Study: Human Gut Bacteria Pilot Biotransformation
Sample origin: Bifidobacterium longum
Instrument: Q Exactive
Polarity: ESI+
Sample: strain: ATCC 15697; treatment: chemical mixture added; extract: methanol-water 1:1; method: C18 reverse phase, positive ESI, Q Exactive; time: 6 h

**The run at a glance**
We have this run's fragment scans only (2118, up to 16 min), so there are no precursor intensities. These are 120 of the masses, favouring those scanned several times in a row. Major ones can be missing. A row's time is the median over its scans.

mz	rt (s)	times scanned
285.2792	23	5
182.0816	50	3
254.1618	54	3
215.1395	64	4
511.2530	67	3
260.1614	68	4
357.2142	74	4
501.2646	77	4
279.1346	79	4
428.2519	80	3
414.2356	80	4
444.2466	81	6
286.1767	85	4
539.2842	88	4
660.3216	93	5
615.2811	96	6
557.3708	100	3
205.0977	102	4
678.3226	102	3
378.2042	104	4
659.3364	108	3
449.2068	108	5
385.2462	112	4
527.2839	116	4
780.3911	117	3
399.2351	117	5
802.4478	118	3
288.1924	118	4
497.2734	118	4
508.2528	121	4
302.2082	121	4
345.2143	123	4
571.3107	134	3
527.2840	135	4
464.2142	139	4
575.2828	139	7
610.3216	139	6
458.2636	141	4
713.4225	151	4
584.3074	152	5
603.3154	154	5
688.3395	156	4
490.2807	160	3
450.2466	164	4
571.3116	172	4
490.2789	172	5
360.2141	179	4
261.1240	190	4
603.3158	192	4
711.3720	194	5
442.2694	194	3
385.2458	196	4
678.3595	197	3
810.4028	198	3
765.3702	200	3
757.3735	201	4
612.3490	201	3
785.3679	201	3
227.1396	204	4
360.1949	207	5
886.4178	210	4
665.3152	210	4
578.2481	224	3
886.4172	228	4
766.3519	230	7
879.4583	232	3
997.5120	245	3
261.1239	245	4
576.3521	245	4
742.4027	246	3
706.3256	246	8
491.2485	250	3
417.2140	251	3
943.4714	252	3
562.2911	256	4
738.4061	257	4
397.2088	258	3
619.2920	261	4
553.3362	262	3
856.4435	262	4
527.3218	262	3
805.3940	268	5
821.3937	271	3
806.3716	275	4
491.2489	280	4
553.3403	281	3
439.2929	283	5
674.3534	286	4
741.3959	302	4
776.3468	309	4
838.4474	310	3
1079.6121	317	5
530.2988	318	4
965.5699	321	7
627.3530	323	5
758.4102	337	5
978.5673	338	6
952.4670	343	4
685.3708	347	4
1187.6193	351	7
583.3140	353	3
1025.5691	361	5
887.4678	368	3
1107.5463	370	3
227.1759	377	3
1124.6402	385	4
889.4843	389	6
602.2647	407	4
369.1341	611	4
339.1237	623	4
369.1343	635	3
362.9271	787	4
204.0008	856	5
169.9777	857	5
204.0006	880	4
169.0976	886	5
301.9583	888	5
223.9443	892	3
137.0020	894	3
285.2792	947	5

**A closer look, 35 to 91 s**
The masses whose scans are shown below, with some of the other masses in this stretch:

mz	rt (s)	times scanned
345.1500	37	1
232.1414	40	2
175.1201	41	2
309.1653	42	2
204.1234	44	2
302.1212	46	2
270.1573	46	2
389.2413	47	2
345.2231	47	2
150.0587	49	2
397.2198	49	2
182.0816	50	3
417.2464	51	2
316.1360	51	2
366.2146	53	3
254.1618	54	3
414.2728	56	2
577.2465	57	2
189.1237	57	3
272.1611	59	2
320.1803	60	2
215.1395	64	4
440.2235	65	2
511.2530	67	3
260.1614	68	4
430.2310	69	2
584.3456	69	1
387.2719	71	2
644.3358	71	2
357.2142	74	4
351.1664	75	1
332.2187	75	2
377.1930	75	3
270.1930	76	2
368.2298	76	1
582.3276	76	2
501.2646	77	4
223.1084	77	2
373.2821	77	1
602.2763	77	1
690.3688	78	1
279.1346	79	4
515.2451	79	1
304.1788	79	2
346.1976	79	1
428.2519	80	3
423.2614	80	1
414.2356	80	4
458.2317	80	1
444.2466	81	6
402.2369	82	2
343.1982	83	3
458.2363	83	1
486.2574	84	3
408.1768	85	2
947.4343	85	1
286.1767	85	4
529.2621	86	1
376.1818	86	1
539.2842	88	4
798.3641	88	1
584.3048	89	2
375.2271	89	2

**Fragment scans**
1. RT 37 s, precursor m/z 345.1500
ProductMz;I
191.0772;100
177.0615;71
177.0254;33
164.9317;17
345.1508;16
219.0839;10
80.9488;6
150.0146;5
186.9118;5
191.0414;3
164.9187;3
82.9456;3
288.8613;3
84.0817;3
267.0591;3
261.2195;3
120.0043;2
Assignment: No confident formula. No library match.

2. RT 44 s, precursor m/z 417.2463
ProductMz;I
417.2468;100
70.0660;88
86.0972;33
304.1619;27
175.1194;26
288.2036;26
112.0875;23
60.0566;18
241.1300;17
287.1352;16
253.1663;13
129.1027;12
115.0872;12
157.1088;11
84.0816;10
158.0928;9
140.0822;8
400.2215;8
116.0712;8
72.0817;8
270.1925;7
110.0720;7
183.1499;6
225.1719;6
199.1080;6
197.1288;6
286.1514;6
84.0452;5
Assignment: Tentatively Arg-Glu-Ile, CCC(C)C(NC(=O)C(CCC(=O)O)NC(=O)C(N)CCCN=C(N)N)C(=O)O or a related isomer (C17H32N6O6, [M+H]+). Class: Polypeptides.
Peaks:
- 70.0660 = C4H8N+
- 72.0817 = C4H10N+
- 84.0452 = C4H6NO+
- 84.0816 = C5H10N+
- 86.0972 = C5H12N+
- 110.0720 = C5H8N3+
- 112.0875 = C5H10N3+
- 115.0872 = C5H11N2O+
- 116.0712 = C5H10NO2+
- 129.1027 = C6H13N2O+
- 140.0822 = C6H10N3O+
- 157.1088 = C6H13N4O+
- 158.0928 = C6H12N3O2+
- 175.1194 = C6H15N4O2+
- 183.1499 = C10H19N2O+
- 197.1288 = C10H17N2O2+
- 199.1080 = C9H15N2O3+
- 225.1719 = C11H21N4O+
- 241.1300 = C10H17N4O3+
- 270.1925 = C12H24N5O2+
- 286.1514 = C11H20N5O4+
- 287.1352 = C11H19N4O5+
- 288.2036 = C12H26N5O3+
- 304.1619 = C11H22N5O5+
- 400.2215 = C17H30N5O6+ (loss of NH3)
- 417.2468 = C17H33N6O6+ (precursor)
Ranked candidates for C17H32N6O6 [M+H]+:
- Arg-Glu-Ile, CCC(C)C(NC(=O)C(CCC(=O)O)NC(=O)C(N)CCCN=C(N)N)C(=O)O: 0.17
- Arg-Glu-Leu, CC(C)CC(NC(=O)C(CCC(=O)O)NC(=O)C(N)CCCN=C(N)N)C(=O)O: 0.11
- something else: 0.72

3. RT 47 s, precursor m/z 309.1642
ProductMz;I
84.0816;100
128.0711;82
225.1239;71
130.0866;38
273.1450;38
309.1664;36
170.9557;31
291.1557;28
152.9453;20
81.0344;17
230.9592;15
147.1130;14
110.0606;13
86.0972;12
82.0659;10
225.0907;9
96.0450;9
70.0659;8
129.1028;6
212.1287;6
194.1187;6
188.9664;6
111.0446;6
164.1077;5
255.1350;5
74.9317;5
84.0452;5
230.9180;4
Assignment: Ion C12H25N2O7+, likely [M+H]+ of C12H24N2O7; structure open.
Peaks:
- 70.0659 = C4H8N+
- 81.0344 = C5H5O+
- 82.0659 = C5H8N+
- 84.0452 = C4H6NO+
- 84.0816 = C5H10N+
- 86.0972 = C5H12N+
- 96.0450 = C5H6NO+
- 110.0606 = C6H8NO+
- 111.0446 = C6H7O2+
- 128.0711 = C6H10NO2+
- 129.1028 = C6H13N2O+
- 130.0866 = C6H12NO2+
- 147.1130 = C6H15N2O2+
- 164.1077 = C10H14NO+
- 194.1187 = C11H16NO2+
- 212.1287 = C11H18NO3+
- 225.1239 = C11H17N2O3+
- 255.1350 = C12H19N2O4+ (loss of 3 H2O)
- 273.1450 = C12H21N2O5+ (loss of 2 H2O)
- 291.1557 = C12H23N2O6+ (loss of H2O)
- 309.1664 = C12H25N2O7+ (precursor)
Ranked candidates for C12H24N2O7 [M+H]+:
- fructosyl-lysine, NC(CCCCNCC(=O)C(O)C(O)C(O)CO)C(=O)O: 0.16
- something else: 0.84

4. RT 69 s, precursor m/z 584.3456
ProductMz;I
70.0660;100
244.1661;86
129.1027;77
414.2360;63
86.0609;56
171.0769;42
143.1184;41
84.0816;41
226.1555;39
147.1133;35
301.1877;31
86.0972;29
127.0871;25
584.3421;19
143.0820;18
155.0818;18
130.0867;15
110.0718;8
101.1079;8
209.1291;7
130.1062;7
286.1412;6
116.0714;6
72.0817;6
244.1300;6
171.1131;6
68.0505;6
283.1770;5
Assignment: Fragments with one fitting formula: 171.1131 C8H15N2O2+, 171.0769 C7H11N2O3+, 155.0818 C7H11N2O2+, 147.1133 C6H15N2O2+, 143.1184 C7H15N2O+, 143.0820 C6H11N2O2+, 130.0867 C6H12NO2+, 129.1027 C6H13N2O+, 127.0871 C6H11N2O+, 116.0714 C5H10NO2+, 110.0718 C5H8N3+, 101.1079 C5H13N2+, 86.0972 C5H12N+, 86.0609 C4H8NO+, 84.0816 C5H10N+. No confident formula. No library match.

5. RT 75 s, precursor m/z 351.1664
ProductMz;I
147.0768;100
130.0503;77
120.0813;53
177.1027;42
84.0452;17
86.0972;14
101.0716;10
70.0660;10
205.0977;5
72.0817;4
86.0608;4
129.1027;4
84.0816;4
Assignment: Likely Gly-Phe-Gln, NCC(=O)NC(Cc1ccccc1)C(=O)NC(CCC(N)=O)C(=O)O or a close isomer (C16H22N4O5, [M+H]+). Class: Carboxylic acids and derivatives.
Peaks:
- 70.0660 = C4H8N+
- 72.0817 = C4H10N+
- 84.0452 = C4H6NO+
- 86.0608 = C4H8NO+
- 86.0972 = C5H12N+
- 101.0716 = C4H9N2O+
- 120.0813 = C8H10N+
- 130.0503 = C5H8NO3+
- 147.0768 = C5H11N2O3+
- 177.1027 = C10H13N2O+
- 205.0977 = C11H13N2O2+

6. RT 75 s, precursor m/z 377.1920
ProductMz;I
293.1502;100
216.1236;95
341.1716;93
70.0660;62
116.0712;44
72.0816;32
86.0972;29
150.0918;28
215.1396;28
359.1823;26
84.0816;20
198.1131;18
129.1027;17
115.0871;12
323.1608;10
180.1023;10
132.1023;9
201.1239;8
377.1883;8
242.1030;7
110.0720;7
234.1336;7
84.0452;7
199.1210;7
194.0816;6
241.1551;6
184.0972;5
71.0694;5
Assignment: Ion C16H29N2O8+, likely [M+H]+ of C16H28N2O8; structure open. Class: Carboxylic acids and derivatives.
Peaks:
- 70.0660 = C4H8N+
- 72.0816 = C4H10N+
- 84.0452 = C4H6NO+
- 84.0816 = C5H10N+
- 86.0972 = C5H12N+
- 115.0871 = C5H11N2O+
- 116.0712 = C5H10NO2+
- 129.1027 = C6H13N2O+
- 132.1023 = C6H14NO2+
- 150.0918 = C9H12NO+
- 180.1023 = C10H14NO2+
- 184.0972 = C9H14NO3+
- 194.0816 = C10H12NO3+
- 198.1131 = C10H16NO3+
- 201.1239 = C9H17N2O3+
- 215.1396 = C10H19N2O3+
- 216.1236 = C10H18NO4+
- 234.1336 = C10H20NO5+
- 241.1551 = C12H21N2O3+
- 242.1030 = C11H16NO5+
- 293.1502 = C15H21N2O4+
- 323.1608 = C16H23N2O5+ (loss of 3 H2O)
- 341.1716 = C16H25N2O6+ (loss of 2 H2O)
- 359.1823 = C16H27N2O7+ (loss of H2O)
Ranked candidates for C16H28N2O8 [M+H]+:
- CC(C)C(NCC(=O)C(O)C(O)C(O)CO)C(=O)N1CCCC1C(=O)O (in silico): 0.09
- CC(C)C(NCC1(O)OC(CO)C(O)C1O)C(=O)N1CCCC1C(=O)O (in silico): 0.05
- something else: 0.86

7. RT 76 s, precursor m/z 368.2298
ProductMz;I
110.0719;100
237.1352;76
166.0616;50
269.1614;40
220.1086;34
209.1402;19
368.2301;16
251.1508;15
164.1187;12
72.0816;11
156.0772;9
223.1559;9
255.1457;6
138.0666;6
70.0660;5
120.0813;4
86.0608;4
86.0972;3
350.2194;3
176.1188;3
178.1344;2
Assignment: Tentatively CC(C)CC(NC(=O)C(Cc1cnc[nH]1)NC(=O)C(N)C(C)C)C(=O)O or a related isomer (C17H29N5O4, [M+H]+).
Peaks:
- 70.0660 = C4H8N+
- 72.0816 = C4H10N+
- 110.0719 = C5H8N3+
- 120.0813 = C8H10N+
- 138.0666 = C6H8N3O+
- 156.0772 = C6H10N3O2+
- 164.1187 = C9H14N3+
- 166.0616 = C7H8N3O2+
- 209.1402 = C10H17N4O+
- 220.1086 = C11H14N3O2+
- 223.1559 = C11H19N4O+
- 237.1352 = C11H17N4O2+
- 251.1508 = C12H19N4O2+
- 255.1457 = C11H19N4O3+
- 269.1614 = C12H21N4O3+ (loss of C5H9NO)
- 368.2301 = C17H30N5O4+ (precursor)
Ranked candidates for C17H29N5O4 [M+H]+:
- CCC(C)C(NC(=O)C(Cc1cnc[nH]1)NC(=O)C(N)C(C)C)C(=O)O: 0.12
- CC(C)CC(NC(=O)C(Cc1cnc[nH]1)NC(=O)C(N)C(C)C)C(=O)O: 0.12
- something else: 0.76

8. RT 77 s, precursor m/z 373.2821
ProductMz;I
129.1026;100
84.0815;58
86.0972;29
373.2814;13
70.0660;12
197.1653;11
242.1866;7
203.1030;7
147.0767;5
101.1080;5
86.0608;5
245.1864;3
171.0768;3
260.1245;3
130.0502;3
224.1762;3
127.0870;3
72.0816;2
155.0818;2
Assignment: Tentatively Leu-Lys-Leu, CC(C)CC(N)C(=O)NC(CCCCN)C(=O)NC(CC(C)C)C(=O)O or a related isomer (C18H36N4O4, [M+H]+).
Peaks:
- 70.0660 = C4H8N+
- 84.0815 = C5H10N+
- 86.0608 = C4H8NO+
- 86.0972 = C5H12N+
- 101.1080 = C5H13N2+
- 129.1026 = C6H13N2O+
- 147.0767 = C5H11N2O3+
- 197.1653 = C11H21N2O+
- 203.1030 = C8H15N2O4+
- 242.1866 = C12H24N3O2+
- 373.2814 = C18H37N4O4+ (precursor)

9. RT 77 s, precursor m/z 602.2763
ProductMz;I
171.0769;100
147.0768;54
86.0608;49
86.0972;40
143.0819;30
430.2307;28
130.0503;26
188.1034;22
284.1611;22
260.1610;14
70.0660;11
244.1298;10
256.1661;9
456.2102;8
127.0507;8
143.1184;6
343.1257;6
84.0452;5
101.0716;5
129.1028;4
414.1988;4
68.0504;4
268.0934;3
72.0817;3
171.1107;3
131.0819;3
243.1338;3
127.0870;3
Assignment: Fragments with one fitting formula: 171.0769 C7H11N2O3+, 147.0768 C5H11N2O3+, 143.1184 C7H15N2O+, 143.0819 C6H11N2O2+, 130.0503 C5H8NO3+, 127.0507 C5H7N2O2+, 86.0972 C5H12N+, 86.0608 C4H8NO+. No confident formula. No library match.

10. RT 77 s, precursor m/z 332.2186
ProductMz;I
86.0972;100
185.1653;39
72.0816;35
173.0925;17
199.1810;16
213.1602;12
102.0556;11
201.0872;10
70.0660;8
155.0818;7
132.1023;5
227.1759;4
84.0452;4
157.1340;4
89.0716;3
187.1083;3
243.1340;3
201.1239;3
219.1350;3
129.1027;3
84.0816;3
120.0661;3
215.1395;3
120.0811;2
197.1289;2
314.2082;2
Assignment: Ion C15H30N3O5+, likely [M+H]+ of C15H29N3O5; structure open. Class: Polypeptides.
Peaks:
- 70.0660 = C4H8N+
- 72.0816 = C4H10N+
- 86.0972 = C5H12N+
- 102.0556 = C4H8NO2+
- 132.1023 = C6H14NO2+
- 155.0818 = C7H11N2O2+
- 173.0925 = C7H13N2O3+
- 185.1653 = C10H21N2O+
- 199.1810 = C11H23N2O+
- 201.0872 = C8H13N2O4+
- 213.1602 = C11H21N2O2+
- 227.1759 = C12H23N2O2+
Ranked candidates for C15H29N3O5 [M+H]+:
- Ile-Ile-Ser, CCC(C)C(N)C(=O)NC(C(=O)NC(CO)C(=O)O)C(C)CC: 0.09
- Ile-Leu-Ser, CCC(C)C(N)C(=O)NC(CC(C)C)C(=O)NC(CO)C(=O)O: 0.08
- Leu-Ile-Ser, CCC(C)C(NC(=O)C(N)CC(C)C)C(=O)NC(CO)C(=O)O: 0.07
- Leu-Leu-Ser, CC(C)CC(N)C(=O)NC(CC(C)C)C(=O)NC(CO)C(=O)O: 0.05
- something else: 0.71

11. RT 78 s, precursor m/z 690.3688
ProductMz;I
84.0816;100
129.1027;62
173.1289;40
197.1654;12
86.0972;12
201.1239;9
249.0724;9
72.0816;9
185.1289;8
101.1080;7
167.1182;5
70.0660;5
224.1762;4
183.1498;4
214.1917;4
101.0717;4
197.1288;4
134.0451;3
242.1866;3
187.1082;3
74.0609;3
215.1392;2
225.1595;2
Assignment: Best ion formula, uncertain: C29H52N7O12+.
Peaks:
- 70.0660 = C4H8N+
- 72.0816 = C4H10N+
- 84.0816 = C5H10N+
- 86.0972 = C5H12N+
- 101.1080 = C5H13N2+
- 129.1027 = C6H13N2O+
- 167.1182 = C9H15N2O+
- 173.1289 = C8H17N2O2+
- 183.1498 = C10H19N2O+
- 185.1289 = C9H17N2O2+
- 197.1654 = C11H21N2O+
- 201.1239 = C9H17N2O3+
- 224.1762 = C12H22N3O+
- 249.0724 = C8H13N2O7+

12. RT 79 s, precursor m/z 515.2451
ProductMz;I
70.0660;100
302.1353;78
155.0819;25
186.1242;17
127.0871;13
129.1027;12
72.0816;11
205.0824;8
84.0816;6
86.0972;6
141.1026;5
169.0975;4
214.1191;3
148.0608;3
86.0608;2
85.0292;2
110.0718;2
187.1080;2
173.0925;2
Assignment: Fragments with one fitting formula: 155.0819 C7H11N2O2+, 141.1026 C7H13N2O+, 129.1027 C6H13N2O+, 127.0871 C6H11N2O+, 86.0972 C5H12N+, 84.0816 C5H10N+, 72.0816 C4H10N+. No confident formula. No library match.

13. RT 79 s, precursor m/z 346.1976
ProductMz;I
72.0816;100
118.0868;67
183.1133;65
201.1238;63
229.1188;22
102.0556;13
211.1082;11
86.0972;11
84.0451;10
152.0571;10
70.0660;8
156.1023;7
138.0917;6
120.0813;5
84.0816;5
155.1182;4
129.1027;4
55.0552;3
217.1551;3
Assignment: Tentatively Glu-Val-Val, CC(C)C(NC(=O)C(NC(=O)C(N)CCC(=O)O)C(C)C)C(=O)O or a related isomer (C15H27N3O6, [M+H]+). Class: Polypeptides.
Peaks:
- 70.0660 = C4H8N+
- 72.0816 = C4H10N+
- 84.0451 = C4H6NO+
- 84.0816 = C5H10N+
- 86.0972 = C5H12N+
- 102.0556 = C4H8NO2+
- 118.0868 = C5H12NO2+
- 120.0813 = C8H10N+
- 138.0917 = C8H12NO+
- 155.1182 = C8H15N2O+
- 156.1023 = C8H14NO2+
- 183.1133 = C9H15N2O2+
- 201.1238 = C9H17N2O3+
- 211.1082 = C10H15N2O3+
- 229.1188 = C10H17N2O4+

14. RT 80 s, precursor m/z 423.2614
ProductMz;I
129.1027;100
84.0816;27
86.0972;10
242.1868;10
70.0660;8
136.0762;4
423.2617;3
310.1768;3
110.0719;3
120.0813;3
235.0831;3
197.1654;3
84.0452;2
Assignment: Tentatively Lys-Leu-Tyr, CC(C)CC(NC(=O)C(N)CCCCN)C(=O)NC(Cc1ccc(O)cc1)C(=O)O or a related isomer (C21H34N4O5, [M+H]+). Class: Polypeptides.
Peaks:
- 70.0660 = C4H8N+
- 84.0816 = C5H10N+
- 86.0972 = C5H12N+
- 129.1027 = C6H13N2O+
- 136.0762 = C8H10NO+
- 242.1868 = C12H24N3O2+
- 423.2617 = C21H35N4O5+ (precursor)
Ranked candidates for C21H34N4O5 [M+H]+:
- Lys-Leu-Tyr, CC(C)CC(NC(=O)C(N)CCCCN)C(=O)NC(Cc1ccc(O)cc1)C(=O)O: 0.24
- Lys-Ile-Tyr, CCC(C)C(NC(=O)C(N)CCCCN)C(=O)NC(Cc1ccc(O)cc1)C(=O)O: 0.13
- Leu-Lys-Tyr, CC(C)CC(N)C(=O)NC(CCCCN)C(=O)NC(Cc1ccc(O)cc1)C(=O)O: 0.11
- something else: 0.52

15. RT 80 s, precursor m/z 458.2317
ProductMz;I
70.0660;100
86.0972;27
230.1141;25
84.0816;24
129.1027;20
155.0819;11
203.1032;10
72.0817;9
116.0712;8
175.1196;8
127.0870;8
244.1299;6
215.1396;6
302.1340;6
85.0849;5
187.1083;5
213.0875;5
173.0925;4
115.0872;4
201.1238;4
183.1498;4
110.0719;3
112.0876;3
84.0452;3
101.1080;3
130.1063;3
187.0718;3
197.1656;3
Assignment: Fragments with one fitting formula: 155.0819 C7H11N2O2+, 129.1027 C6H13N2O+, 127.0870 C6H11N2O+, 116.0712 C5H10NO2+, 86.0972 C5H12N+, 84.0816 C5H10N+. No confident formula. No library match.

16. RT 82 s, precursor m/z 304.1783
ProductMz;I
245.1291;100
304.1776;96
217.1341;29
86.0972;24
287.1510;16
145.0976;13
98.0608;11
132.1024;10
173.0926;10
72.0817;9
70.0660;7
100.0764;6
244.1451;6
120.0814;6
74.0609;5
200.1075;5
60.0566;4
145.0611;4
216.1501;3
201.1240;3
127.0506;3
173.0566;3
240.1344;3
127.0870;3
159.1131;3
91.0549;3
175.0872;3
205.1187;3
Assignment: Best ion formula, uncertain: C15H22N5O2+.
Peaks:
- 70.0660 = C4H8N+
- 72.0817 = C4H10N+
- 74.0609 = C3H8NO+
- 86.0972 = C5H12N+
- 98.0608 = C5H8NO+
- 100.0764 = C5H10NO+
- 120.0814 = C8H10N+
- 132.1024 = C6H14NO2+
- 145.0976 = C6H13N2O2+
- 200.1075 = C13H14NO+
- 217.1341 = C13H17N2O+ (loss of C2H5N3O)
- 244.1451 = C14H18N3O+ (loss of CH4N2O)
- 245.1291 = C14H17N2O2+ (loss of CH5N3)
- 287.1510 = C15H19N4O2+ (loss of NH3)
- 304.1776 = C15H22N5O2+ (precursor)
Ranked candidates for C15H21N5O2 [M+H]+:
- N=C(N)NCCCC1NC(=O)C(Cc2ccccc2)NC1=O: 0.18
- something else: 0.82

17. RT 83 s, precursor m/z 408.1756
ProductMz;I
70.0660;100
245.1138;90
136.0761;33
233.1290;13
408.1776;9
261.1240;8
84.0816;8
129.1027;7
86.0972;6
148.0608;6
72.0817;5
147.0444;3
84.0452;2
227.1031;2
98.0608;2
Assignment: Likely Tyr-Pro-Glu, NC(Cc1ccc(O)cc1)C(=O)N1CCCC1C(=O)NC(CCC(=O)O)C(=O)O or a close isomer (C19H25N3O7, [M+H]+). Class: Polypeptides.
Peaks:
- 70.0660 = C4H8N+
- 72.0817 = C4H10N+
- 84.0816 = C5H10N+
- 86.0972 = C5H12N+
- 129.1027 = C6H13N2O+
- 136.0761 = C8H10NO+
- 148.0608 = C5H10NO4+
- 233.1290 = C13H17N2O2+
- 245.1138 = C10H17N2O5+
- 261.1240 = C14H17N2O3+
- 408.1776 = C19H26N3O7+ (precursor)

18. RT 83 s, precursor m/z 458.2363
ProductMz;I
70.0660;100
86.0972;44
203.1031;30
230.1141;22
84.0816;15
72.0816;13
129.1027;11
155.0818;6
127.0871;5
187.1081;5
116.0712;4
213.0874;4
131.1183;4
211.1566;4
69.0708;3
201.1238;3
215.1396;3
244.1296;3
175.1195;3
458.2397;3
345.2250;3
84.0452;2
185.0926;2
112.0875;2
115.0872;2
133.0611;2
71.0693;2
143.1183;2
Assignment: Fragments with one fitting formula: 155.0818 C7H11N2O2+, 129.1027 C6H13N2O+, 127.0871 C6H11N2O+, 86.0972 C5H12N+, 84.0816 C5H10N+, 72.0816 C4H10N+. No confident formula. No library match.

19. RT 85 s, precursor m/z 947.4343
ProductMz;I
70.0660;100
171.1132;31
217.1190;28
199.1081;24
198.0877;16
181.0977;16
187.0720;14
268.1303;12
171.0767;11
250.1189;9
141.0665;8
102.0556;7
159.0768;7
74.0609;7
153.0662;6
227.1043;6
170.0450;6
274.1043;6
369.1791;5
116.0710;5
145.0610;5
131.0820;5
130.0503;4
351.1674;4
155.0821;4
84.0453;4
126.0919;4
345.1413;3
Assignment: Best ion formula, uncertain: C38H63N10O18+.
Peaks:
- 70.0660 = C4H8N+
- 74.0609 = C3H8NO+
- 102.0556 = C4H8NO2+
- 116.0710 = C5H10NO2+
- 130.0503 = C5H8NO3+
- 131.0820 = C5H11N2O2+
- 141.0665 = C6H9N2O2+
- 145.0610 = C5H9N2O3+
- 153.0662 = C7H9N2O2+
- 155.0821 = C7H11N2O2+
- 159.0768 = C6H11N2O3+
- 170.0450 = C7H8NO4+
- 171.0767 = C7H11N2O3+
- 171.1132 = C8H15N2O2+
- 181.0977 = C9H13N2O2+
- 187.0720 = C7H11N2O4+
- 198.0877 = C8H12N3O3+
- 199.1081 = C9H15N2O3+
- 217.1190 = C9H17N2O4+
- 250.1189 = C12H16N3O3+
- 268.1303 = C12H18N3O4+
- 274.1043 = C10H16N3O6+

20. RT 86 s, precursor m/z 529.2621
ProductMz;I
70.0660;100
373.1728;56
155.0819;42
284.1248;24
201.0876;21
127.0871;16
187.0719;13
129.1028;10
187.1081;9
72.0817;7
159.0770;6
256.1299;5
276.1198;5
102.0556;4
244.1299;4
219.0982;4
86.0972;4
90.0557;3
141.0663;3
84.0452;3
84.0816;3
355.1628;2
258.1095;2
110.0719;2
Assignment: Ion C22H37N6O9+, likely [M+H]+ of C22H36N6O9; structure open.
Peaks:
- 70.0660 = C4H8N+
- 72.0817 = C4H10N+
- 102.0556 = C4H8NO2+
- 127.0871 = C6H11N2O+
- 129.1028 = C6H13N2O+
- 155.0819 = C7H11N2O2+
- 159.0770 = C6H11N2O3+
- 187.0719 = C7H11N2O4+
- 187.1081 = C8H15N2O3+
- 201.0876 = C8H13N2O4+
- 256.1299 = C11H18N3O4+
- 276.1198 = C10H18N3O6+
- 284.1248 = C12H18N3O5+
- 373.1728 = C15H25N4O7+

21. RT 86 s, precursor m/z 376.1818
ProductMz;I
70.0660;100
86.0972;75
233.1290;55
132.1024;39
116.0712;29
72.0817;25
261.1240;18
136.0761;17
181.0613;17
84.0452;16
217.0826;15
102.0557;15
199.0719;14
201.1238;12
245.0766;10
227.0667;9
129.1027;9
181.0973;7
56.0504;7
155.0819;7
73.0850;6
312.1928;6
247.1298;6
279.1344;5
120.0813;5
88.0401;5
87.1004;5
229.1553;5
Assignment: Fragments with one fitting formula: 155.0819 C7H11N2O2+, 136.0761 C8H10NO+, 132.1024 C6H14NO2+, 129.1027 C6H13N2O+, 120.0813 C8H10N+, 116.0712 C5H10NO2+, 102.0557 C4H8NO2+, 86.0972 C5H12N+, 84.0452 C4H6NO+. No confident formula. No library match.

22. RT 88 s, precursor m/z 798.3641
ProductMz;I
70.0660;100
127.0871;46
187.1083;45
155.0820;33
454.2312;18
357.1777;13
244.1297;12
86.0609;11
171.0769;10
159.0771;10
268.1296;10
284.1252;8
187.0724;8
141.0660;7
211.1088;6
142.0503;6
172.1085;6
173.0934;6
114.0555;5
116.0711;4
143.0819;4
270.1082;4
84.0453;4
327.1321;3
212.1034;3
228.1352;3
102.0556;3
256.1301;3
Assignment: Best ion formula, uncertain: C33H52N9O14+.
Peaks:
- 70.0660 = C4H8N+
- 86.0609 = C4H8NO+
- 114.0555 = C5H8NO2+
- 116.0711 = C5H10NO2+
- 127.0871 = C6H11N2O+
- 141.0660 = C6H9N2O2+
- 142.0503 = C6H8NO3+
- 143.0819 = C6H11N2O2+
- 155.0820 = C7H11N2O2+
- 159.0771 = C6H11N2O3+
- 171.0769 = C7H11N2O3+
- 172.1085 = C7H14N3O2+
- 173.0934 = C7H13N2O3+
- 187.1083 = C8H15N2O3+
- 211.1088 = C10H15N2O3+
- 244.1297 = C10H18N3O4+
- 268.1296 = C12H18N3O4+
- 284.1252 = C12H18N3O5+

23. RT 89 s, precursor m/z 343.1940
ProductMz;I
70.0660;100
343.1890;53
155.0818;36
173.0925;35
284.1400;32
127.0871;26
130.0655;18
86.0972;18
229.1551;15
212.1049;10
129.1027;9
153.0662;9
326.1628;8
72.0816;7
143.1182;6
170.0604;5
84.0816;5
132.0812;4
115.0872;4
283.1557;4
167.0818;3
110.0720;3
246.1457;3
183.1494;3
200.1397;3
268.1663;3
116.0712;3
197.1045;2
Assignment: Fragments with one fitting formula: 173.0925 C7H13N2O3+, 143.1182 C7H15N2O+, 130.0655 C9H8N+, 129.1027 C6H13N2O+, 127.0871 C6H11N2O+, 86.0972 C5H12N+, 84.0816 C5H10N+. No confident formula. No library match.

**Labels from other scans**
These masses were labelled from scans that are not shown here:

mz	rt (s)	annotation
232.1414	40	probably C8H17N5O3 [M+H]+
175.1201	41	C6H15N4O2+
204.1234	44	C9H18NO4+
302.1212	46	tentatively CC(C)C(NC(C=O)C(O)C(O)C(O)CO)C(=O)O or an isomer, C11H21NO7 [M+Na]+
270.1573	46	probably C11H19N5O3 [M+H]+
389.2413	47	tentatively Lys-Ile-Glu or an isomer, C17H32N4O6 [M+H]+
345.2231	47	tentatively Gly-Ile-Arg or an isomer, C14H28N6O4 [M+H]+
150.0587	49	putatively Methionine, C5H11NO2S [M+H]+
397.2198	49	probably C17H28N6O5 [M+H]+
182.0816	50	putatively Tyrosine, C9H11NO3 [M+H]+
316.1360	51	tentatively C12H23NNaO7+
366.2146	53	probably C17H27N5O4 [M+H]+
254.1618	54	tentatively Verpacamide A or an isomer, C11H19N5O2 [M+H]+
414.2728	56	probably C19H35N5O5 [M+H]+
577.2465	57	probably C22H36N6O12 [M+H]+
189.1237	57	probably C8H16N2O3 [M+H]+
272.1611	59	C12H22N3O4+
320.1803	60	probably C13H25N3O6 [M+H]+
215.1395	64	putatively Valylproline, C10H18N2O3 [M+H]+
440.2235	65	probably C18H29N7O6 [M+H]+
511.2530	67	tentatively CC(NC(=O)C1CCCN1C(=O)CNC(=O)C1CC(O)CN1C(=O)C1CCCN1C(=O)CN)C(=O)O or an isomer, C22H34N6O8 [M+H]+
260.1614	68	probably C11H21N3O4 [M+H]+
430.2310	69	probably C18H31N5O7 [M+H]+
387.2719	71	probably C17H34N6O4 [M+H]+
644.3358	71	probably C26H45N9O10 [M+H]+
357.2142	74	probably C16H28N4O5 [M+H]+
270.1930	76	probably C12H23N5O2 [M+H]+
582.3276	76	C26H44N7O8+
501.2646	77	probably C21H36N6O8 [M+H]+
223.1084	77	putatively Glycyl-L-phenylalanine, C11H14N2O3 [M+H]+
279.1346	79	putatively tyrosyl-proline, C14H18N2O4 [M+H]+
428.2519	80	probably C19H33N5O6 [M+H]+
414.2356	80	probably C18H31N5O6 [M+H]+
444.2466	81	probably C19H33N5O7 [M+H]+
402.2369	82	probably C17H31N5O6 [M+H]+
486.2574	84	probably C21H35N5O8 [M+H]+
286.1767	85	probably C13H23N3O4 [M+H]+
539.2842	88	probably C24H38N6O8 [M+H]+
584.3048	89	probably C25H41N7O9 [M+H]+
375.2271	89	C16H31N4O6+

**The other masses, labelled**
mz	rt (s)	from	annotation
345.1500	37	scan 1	not assigned
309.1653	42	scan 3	probably C12H24N2O7 [M+H]+
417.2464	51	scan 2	tentatively Arg-Glu-Ile or an isomer, C17H32N6O6 [M+H]+
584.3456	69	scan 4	not assigned
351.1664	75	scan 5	likely Gly-Phe-Gln or an isomer, C16H22N4O5 [M+H]+
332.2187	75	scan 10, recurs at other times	probably C15H29N3O5 [M+H]+ (perhaps background, or a peak's tail)
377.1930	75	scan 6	probably C16H28N2O8 [M+H]+
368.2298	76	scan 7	tentatively CC(C)CC(NC(=O)C(Cc1cnc[nH]1)NC(=O)C(N)C(C)C)C(=O)O or an isomer, C17H29N5O4 [M+H]+
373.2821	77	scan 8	tentatively Leu-Lys-Leu or an isomer, C18H36N4O4 [M+H]+
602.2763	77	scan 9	not assigned
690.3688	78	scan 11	tentatively C29H52N7O12+
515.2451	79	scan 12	not assigned
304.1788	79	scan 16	tentatively C15H22N5O2+
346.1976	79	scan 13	tentatively Glu-Val-Val or an isomer, C15H27N3O6 [M+H]+
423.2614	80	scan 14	tentatively Lys-Leu-Tyr or an isomer, C21H34N4O5 [M+H]+
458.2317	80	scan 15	not assigned
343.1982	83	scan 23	not assigned
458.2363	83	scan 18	not assigned
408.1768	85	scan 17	likely Tyr-Pro-Glu or an isomer, C19H25N3O7 [M+H]+
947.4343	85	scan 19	tentatively C38H63N10O18+
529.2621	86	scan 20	probably C22H36N6O9 [M+H]+
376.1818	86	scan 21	not assigned
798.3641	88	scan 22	tentatively C33H52N9O14+